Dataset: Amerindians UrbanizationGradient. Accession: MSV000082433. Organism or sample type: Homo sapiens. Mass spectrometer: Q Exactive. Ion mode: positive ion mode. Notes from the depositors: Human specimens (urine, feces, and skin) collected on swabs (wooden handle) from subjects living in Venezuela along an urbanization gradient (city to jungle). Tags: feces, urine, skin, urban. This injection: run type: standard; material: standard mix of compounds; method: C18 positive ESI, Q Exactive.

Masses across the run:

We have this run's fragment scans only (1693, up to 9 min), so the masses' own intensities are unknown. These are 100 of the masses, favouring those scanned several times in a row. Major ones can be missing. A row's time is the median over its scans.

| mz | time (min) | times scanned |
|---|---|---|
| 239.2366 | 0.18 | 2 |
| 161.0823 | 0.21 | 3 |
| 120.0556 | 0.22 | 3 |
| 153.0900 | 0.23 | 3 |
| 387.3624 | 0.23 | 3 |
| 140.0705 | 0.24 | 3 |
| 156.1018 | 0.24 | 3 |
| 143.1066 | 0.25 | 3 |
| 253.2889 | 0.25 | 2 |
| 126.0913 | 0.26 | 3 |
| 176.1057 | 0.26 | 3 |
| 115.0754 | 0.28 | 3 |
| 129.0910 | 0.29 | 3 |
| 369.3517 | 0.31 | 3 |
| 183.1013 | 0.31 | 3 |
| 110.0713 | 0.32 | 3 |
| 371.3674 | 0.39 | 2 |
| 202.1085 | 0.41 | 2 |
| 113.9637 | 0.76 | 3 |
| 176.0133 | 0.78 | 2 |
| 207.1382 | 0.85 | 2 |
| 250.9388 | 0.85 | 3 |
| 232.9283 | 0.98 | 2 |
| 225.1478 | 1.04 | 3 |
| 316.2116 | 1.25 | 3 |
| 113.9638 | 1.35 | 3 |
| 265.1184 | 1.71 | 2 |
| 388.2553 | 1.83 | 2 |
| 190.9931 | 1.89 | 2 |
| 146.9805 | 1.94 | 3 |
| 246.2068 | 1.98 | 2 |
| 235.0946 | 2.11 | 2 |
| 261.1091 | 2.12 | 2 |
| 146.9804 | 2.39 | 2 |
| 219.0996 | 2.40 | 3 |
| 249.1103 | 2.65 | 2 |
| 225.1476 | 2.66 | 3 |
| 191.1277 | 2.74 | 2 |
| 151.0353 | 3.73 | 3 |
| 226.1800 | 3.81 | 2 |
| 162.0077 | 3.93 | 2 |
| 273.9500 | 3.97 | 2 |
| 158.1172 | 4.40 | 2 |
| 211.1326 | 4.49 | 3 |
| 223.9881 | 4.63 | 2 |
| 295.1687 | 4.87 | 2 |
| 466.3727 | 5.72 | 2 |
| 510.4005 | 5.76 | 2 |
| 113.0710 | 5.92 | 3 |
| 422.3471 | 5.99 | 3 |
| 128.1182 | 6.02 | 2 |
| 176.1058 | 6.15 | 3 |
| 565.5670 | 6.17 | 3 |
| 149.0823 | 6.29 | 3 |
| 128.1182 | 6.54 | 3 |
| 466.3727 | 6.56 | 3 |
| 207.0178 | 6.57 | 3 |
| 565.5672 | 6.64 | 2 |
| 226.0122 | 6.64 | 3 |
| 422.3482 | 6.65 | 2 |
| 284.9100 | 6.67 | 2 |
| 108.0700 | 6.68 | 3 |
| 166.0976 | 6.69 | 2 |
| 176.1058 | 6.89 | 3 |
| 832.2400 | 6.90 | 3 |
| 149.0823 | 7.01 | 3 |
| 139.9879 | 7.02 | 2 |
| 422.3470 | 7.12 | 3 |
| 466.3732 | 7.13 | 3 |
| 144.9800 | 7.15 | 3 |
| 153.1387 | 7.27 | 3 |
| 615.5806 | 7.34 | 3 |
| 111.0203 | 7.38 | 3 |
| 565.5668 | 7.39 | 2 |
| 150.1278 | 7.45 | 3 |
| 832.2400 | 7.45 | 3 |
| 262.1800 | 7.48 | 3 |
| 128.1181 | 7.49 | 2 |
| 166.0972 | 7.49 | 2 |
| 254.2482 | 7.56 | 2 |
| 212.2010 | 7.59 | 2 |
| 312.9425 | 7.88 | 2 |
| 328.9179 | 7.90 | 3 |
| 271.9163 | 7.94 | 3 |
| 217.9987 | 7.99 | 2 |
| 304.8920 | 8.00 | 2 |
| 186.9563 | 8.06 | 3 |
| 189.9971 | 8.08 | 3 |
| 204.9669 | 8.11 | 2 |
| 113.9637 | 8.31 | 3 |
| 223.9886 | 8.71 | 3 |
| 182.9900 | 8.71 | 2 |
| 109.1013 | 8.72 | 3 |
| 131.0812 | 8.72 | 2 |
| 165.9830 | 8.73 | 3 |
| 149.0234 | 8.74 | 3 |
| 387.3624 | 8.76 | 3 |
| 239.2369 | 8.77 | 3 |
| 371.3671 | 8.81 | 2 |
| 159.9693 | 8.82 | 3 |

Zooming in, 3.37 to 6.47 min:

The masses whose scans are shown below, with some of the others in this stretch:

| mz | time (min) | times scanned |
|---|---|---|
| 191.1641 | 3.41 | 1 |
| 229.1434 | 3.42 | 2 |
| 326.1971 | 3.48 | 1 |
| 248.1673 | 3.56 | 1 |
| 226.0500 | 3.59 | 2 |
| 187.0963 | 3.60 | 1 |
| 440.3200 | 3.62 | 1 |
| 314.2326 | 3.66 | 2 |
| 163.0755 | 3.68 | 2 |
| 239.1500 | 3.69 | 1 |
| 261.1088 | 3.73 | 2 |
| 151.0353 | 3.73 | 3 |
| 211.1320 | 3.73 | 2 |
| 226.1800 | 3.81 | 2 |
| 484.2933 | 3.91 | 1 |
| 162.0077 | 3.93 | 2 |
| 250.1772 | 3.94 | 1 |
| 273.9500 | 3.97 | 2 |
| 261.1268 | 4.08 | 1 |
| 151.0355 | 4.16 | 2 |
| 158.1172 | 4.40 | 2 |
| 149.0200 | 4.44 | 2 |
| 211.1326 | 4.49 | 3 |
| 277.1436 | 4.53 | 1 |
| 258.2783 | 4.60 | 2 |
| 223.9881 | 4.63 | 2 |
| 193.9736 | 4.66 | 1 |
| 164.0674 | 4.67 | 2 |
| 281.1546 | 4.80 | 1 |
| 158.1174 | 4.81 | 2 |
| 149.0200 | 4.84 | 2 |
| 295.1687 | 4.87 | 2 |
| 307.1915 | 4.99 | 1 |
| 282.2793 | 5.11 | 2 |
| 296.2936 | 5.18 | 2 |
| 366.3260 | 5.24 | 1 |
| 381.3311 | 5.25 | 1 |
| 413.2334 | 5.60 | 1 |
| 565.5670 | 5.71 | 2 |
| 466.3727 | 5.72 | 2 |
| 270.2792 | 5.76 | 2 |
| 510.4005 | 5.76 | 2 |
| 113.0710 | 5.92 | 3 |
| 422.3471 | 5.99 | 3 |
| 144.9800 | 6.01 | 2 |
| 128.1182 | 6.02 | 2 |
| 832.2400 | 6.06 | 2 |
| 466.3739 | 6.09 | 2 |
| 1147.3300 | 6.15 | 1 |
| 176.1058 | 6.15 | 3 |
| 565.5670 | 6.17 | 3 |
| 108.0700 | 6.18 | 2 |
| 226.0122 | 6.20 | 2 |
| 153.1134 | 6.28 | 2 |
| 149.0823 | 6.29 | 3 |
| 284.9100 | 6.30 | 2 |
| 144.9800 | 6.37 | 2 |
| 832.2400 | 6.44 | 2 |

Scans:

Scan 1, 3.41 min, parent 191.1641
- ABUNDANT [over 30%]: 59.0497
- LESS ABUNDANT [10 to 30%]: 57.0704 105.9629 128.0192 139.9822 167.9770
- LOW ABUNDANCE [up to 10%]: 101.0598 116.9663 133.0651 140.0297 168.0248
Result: C10H23O3+; most likely C10H22O3 as [M+H]+. No structure assigned. (p = 0.99). Class: Organooxygen compounds.
Annotated peaks: 101.0598 C5H9O2+ | 59.0497 C3H7O+ | 57.0704 C4H9+
Ranked candidates for C10H22O3 [M+H]+: 1-(1-butoxypropan-2-yloxy)propan-2-ol, CCCCOCC(C)OCC(C)O 0.21 | 3-(3-butoxypropoxy)propan-1-ol, CCCCOCCCOCCCO (in silico) 0.05 | 2-(2-butoxypropoxy)propan-1-ol, CCCCOC(C)COC(C)CO 0.04 | something else 0.70

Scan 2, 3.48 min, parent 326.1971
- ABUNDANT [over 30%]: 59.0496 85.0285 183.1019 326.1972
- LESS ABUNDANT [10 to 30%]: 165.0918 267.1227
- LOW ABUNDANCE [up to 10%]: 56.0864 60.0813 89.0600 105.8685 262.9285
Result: Level 3: CAR 10:3;O | C17H27NO5 | [M+H]+.
Annotated peaks: 326.1972 precursor | 267.1227 C14H19O5+ (loss of C3H9N) | 183.1019 C10H15O3+ | 165.0918 C10H13O2+ | 85.0285 C4H5O2+ | 60.0813 C3H10N+ | 59.0496 C3H7O+

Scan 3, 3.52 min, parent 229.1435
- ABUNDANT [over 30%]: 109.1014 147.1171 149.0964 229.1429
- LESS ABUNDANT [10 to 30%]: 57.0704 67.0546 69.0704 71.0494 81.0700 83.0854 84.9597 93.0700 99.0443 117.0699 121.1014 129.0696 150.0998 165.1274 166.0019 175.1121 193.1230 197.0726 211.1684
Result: C12H21O4+; most likely C12H20O4 as [M+H]+. No structure assigned. (p = 0.99).
Annotated peaks: 229.1429 precursor | 193.1230 C12H17O2+ (loss of 2 H2O) | 175.1121 C12H15O+ (loss of 3 H2O) | 165.1274 C11H17O+ (loss of CH2O2 + H2O) | 149.0964 C10H13O+ | 147.1171 C11H15+ | 129.0696 C10H9+ | 121.1014 C9H13+ | 117.0699 C9H9+ | 109.1014 C8H13+ | 99.0443 C5H7O2+ | 93.0700 C7H9+ | 83.0854 C6H11+ | 81.0700 C6H9+ | 71.0494 C4H7O+ | 69.0704 C5H9+ | 67.0546 C5H7+ | 57.0704 C4H9+

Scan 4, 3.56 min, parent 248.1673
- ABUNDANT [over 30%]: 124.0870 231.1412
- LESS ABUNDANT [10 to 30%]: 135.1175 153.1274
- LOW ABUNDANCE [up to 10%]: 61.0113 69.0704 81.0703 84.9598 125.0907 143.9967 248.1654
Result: Ion formula C12H26NO2S+; adduct and structure open.

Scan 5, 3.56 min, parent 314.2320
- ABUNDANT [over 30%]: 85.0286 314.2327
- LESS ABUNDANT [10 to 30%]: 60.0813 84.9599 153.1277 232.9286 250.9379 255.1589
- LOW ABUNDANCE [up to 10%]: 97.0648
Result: Fragments are those of a acylcarnitine. Mass fits CAR 10:1, C17H31NO4, as [M+H]+.
Annotated peaks: 314.2327 precursor | 255.1589 C14H23O4+ (loss of C3H9N) | 153.1277 C10H17O+ | 97.0648 C6H9O+ | 85.0286 C4H5O2+ | 60.0813 C3H10N+

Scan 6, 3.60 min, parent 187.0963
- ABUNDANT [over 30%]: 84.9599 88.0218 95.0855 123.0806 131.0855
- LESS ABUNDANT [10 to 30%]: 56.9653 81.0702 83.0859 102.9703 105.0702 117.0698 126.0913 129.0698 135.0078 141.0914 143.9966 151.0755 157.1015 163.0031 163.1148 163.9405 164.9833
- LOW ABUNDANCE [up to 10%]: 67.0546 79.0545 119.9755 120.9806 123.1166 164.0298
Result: C9H15O4+; most likely C9H14O4 as [M+H]+. No structure assigned. Some main peaks are unassigned, so the spectrum may be mixed.

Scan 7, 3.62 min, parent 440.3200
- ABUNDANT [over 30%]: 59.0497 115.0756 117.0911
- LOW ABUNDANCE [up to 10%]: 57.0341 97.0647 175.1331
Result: C21H46NO8+; most likely C21H42O8 as [M+NH4]+. No structure assigned. (p = 1.00). Class: Organooxygen compounds.
Annotated peaks: 175.1331 C9H19O3+ | 117.0911 C6H13O2+ | 115.0756 C6H11O2+ | 97.0647 C6H9O+ | 59.0497 C3H7O+ | 57.0341 C3H5O+
Ranked candidates for C21H42O8 [M+NH4]+: CC(O)COC(C)COC(C)COC(C)COC(C)COC(C)COCC1CO1 (in silico) 0.10 | CC(=O)COC(C)COC(C)COC(C)COC(C)COC(C)COC(C)CO (in silico) 0.03 | something else 0.87

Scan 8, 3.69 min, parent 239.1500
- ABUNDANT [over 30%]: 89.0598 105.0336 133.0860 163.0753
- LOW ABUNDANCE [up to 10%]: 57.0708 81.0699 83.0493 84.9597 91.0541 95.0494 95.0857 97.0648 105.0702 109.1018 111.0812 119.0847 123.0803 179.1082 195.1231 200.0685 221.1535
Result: [M+H]+ of C10H22O6; best candidate, uncertain: pentaethylene glycol, OCCOCCOCCOCCOCCO. (p = 0.63). Class: Organooxygen compounds.
Annotated peaks: 195.1231 C8H19O5+ (loss of C2H4O) | 133.0860 C6H13O3+ | 123.0803 C8H11O+ | 119.0847 C9H11+ | 111.0812 C7H11O+ | 109.1018 C8H13+ | 105.0702 C8H9+ | 105.0336 C7H5O+ | 97.0648 C6H9O+ | 95.0857 C7H11+ | 95.0494 C6H7O+ | 91.0541 C7H7+ | 89.0598 C4H9O2+ | 83.0493 C5H7O+ | 81.0699 C6H9+ | 57.0708 C4H9+
Ranked candidates for C10H22O6 [M+H]+: pentaethylene glycol, OCCOCCOCCOCCOCCO 0.63 | something else 0.37

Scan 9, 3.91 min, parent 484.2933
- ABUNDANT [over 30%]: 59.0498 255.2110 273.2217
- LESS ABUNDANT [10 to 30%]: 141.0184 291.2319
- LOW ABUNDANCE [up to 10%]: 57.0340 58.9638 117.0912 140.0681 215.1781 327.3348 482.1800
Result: [M+NH4]+ of C25H38O8; a weak lead is Androsterone glucuronide, CC12CCC3C(CCC4CC(OC5OC(C(=O)O)C(O)C(O)C5O)CCC43C)C1CCC2=O or something close to it. (p = 0.66). Class: Steroids and steroid derivatives.
Annotated peaks: 291.2319 C19H31O2+ | 273.2217 C19H29O+ | 255.2110 C19H27+ | 141.0184 C6H5O4+ | 117.0912 C6H13O2+ | 59.0498 C3H7O+ | 57.0340 C3H5O+

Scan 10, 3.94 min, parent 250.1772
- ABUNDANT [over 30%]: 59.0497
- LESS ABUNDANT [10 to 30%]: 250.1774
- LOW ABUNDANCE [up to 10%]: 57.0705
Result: Best ion formula, uncertain: C13H25NNaO2+. Another ion of the same compound would help confirm this. (p = 0.71).
Annotated peaks: 250.1774 precursor | 59.0497 C3H7O+ | 57.0705 C4H9+

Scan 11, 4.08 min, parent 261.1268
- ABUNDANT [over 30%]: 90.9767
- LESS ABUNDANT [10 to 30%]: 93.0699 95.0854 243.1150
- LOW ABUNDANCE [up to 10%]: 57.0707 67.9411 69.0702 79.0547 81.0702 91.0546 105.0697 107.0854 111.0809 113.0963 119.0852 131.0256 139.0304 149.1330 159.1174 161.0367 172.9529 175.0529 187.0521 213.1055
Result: Small ions: 159.1174 C12H15+, 113.0963 C7H13O+, 111.0809 C7H11O+, 107.0854 C8H11+, 105.0697 C8H9+, 95.0854 C7H11+, 93.0699 C7H9+, 91.0546 C7H7+, 81.0702 C6H9+, 79.0547 C6H7+, 69.0702 C5H9+. Formula: undetermined. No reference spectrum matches.

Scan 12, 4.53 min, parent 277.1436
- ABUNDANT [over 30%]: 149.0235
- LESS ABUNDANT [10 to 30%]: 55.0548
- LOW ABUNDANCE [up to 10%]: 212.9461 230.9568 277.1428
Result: C16H21O4+; most likely C16H20O4 as [M+H]+. No structure assigned. (p = 0.78). Class: Benzene and substituted derivatives. A better scan would help confirm this.
Annotated peaks: 277.1428 precursor | 149.0235 C8H5O3+ | 55.0548 C4H7+

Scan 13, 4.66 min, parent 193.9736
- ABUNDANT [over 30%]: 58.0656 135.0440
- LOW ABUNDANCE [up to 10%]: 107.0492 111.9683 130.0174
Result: Formula: undetermined. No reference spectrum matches.

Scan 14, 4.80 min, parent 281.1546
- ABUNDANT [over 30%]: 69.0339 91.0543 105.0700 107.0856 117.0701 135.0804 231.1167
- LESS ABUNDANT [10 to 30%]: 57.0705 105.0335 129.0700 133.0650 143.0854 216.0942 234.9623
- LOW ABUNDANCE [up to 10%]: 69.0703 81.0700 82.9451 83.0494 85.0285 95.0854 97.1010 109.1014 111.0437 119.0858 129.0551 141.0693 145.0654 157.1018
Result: C19H21O2+; most likely C19H20O2 as [M+H]+. No structure assigned. A better scan would help confirm this. (p = 0.75).
Annotated peaks: 231.1167 C18H15+ | 216.0942 C17H12+• | 157.1018 C12H13+ | 145.0654 C10H9O+ | 143.0854 C11H11+ | 141.0693 C11H9+ | 135.0804 C9H11O+ | 133.0650 C9H9O+ | 129.0700 C10H9+ | 119.0858 C9H11+ | 117.0701 C9H9+ | 111.0437 C6H7O2+ | 109.1014 C8H13+ | 107.0856 C8H11+ | 105.0700 C8H9+ | 105.0335 C7H5O+ | 97.1010 C7H13+ | 95.0854 C7H11+ | 91.0543 C7H7+ | 85.0285 C4H5O2+ | 83.0494 C5H7O+ | 81.0700 C6H9+ | 69.0703 C5H9+ | 69.0339 C4H5O+ | 57.0705 C4H9+

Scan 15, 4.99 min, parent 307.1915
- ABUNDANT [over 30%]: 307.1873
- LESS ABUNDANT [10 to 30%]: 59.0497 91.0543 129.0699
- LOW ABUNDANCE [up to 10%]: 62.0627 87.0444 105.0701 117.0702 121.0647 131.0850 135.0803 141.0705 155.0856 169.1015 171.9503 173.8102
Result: Small ions: 131.0850 C10H11+, 129.0699 C10H9+, 121.0647 C8H9O+, 117.0702 C9H9+, 105.0701 C8H9+, 91.0543 C7H7+, 87.0444 C4H7O2+, 59.0497 C3H7O+. Formula candidates: C18H27O4+, score 0.41. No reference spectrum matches.

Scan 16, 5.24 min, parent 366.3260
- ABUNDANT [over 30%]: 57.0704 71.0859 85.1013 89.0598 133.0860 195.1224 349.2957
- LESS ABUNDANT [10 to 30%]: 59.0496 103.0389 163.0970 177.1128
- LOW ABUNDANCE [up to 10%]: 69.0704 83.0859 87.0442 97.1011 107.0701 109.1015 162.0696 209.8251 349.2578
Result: Small ions: 133.0860 C6H13O3+, 109.1015 C8H13+, 107.0701 C4H11O3+, 103.0389 C4H7O3+, 97.1011 C7H13+, 89.0598 C4H9O2+, 87.0442 C4H7O2+, 85.1013 C6H13+, 83.0859 C6H11+, 71.0859 C5H11+, 69.0704 C5H9+, 59.0496 C3H7O+, 57.0704 C4H9+. Formula: undetermined. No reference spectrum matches.

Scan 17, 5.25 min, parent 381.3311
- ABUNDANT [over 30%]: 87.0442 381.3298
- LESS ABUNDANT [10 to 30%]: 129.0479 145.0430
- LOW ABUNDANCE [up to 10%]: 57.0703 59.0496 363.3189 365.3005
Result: Small ions: 87.0442 C4H7O2+, 59.0496 C3H7O+. Formula: undetermined. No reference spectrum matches.

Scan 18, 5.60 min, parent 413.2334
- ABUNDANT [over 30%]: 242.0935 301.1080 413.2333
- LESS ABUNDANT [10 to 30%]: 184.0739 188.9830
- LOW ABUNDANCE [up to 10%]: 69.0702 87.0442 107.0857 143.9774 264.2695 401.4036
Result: Formula candidates: C25H33O5+, score 0.59. If C25H33O5+: assigned product ions: 301.1080 C17H17O5+, 107.0857 C8H11+, 87.0442 C4H7O2+, 69.0702 C5H9+. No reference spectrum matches.

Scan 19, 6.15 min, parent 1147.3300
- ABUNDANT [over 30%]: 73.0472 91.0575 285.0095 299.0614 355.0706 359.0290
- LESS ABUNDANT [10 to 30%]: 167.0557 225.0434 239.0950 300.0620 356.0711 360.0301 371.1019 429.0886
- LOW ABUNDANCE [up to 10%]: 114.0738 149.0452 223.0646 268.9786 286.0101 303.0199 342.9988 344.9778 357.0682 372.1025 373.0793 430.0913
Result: Reads as siloxane background ion. (p = 0.95)

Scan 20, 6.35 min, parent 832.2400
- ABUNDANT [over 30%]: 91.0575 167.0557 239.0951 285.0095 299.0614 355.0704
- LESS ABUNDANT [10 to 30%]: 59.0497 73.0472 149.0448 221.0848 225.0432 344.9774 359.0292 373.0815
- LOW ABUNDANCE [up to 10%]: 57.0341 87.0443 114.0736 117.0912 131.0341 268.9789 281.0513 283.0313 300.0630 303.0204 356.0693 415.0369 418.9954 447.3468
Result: Reads as siloxane background ion. (p = 0.95)

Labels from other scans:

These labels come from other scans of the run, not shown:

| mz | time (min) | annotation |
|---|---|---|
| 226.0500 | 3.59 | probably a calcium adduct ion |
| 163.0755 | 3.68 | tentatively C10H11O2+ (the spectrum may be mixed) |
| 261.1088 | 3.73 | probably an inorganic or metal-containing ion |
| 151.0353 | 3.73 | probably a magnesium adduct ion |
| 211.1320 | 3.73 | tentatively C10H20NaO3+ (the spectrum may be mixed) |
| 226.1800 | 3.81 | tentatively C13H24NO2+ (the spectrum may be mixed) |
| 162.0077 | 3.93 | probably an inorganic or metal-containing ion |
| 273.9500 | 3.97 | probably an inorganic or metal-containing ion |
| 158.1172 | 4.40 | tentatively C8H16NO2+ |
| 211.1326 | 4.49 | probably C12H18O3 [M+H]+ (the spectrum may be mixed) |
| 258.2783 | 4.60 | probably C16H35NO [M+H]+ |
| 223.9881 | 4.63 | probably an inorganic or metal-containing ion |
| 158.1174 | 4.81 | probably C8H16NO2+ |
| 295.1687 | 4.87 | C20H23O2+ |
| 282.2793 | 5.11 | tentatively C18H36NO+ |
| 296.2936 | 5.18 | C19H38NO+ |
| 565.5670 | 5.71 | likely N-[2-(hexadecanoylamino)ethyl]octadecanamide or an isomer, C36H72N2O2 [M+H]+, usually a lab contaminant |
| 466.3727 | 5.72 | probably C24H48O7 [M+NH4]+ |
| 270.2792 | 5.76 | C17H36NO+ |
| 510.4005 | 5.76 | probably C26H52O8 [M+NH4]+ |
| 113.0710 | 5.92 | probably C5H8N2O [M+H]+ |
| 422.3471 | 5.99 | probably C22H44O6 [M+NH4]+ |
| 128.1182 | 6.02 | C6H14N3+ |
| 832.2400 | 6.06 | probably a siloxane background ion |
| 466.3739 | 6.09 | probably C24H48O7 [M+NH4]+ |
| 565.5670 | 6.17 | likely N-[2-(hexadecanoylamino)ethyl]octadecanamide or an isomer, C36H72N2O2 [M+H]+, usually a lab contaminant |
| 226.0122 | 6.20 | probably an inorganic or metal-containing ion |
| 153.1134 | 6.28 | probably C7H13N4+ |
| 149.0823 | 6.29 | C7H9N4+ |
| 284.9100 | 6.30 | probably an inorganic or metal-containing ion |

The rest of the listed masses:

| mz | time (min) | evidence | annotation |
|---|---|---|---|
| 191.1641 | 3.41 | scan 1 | probably C10H22O3 [M+H]+ |
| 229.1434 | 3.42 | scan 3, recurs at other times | probably C12H20O4 [M+H]+ (perhaps background, or a peak's tail) |
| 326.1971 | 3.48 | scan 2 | CAR 10:3;O, C17H27NO5 [M+H]+ |
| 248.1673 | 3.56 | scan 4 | probably C12H26NO2S+ |
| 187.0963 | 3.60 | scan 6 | probably C9H14O4 [M+H]+ (the spectrum may be mixed) |
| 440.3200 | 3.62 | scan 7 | probably C21H42O8 [M+NH4]+ |
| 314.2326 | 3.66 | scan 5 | CAR 10:1, C17H31NO4 [M+H]+ |
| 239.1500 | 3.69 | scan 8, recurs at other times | tentatively pentaethylene glycol, C10H22O6 [M+H]+, usually a lab contaminant (perhaps background, or a peak's tail) |
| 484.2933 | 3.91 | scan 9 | tentatively Androsterone glucuronide or an isomer, C25H38O8 [M+NH4]+ |
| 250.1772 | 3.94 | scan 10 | tentatively C13H25NNaO2+ |
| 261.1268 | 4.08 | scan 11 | no label |
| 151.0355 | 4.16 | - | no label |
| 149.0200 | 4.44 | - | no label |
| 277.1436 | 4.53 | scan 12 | probably C16H20O4 [M+H]+ |
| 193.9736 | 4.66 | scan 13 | no label |
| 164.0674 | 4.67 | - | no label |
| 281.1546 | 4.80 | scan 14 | probably C19H20O2 [M+H]+ |
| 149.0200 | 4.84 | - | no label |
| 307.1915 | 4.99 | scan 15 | no label |
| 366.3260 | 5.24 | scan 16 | no label |
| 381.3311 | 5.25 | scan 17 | no label |
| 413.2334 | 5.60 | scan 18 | no label |
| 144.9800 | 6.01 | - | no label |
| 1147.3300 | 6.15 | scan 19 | probably a siloxane background ion |
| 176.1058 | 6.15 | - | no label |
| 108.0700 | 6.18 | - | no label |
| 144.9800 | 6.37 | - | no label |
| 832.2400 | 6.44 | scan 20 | probably a siloxane background ion |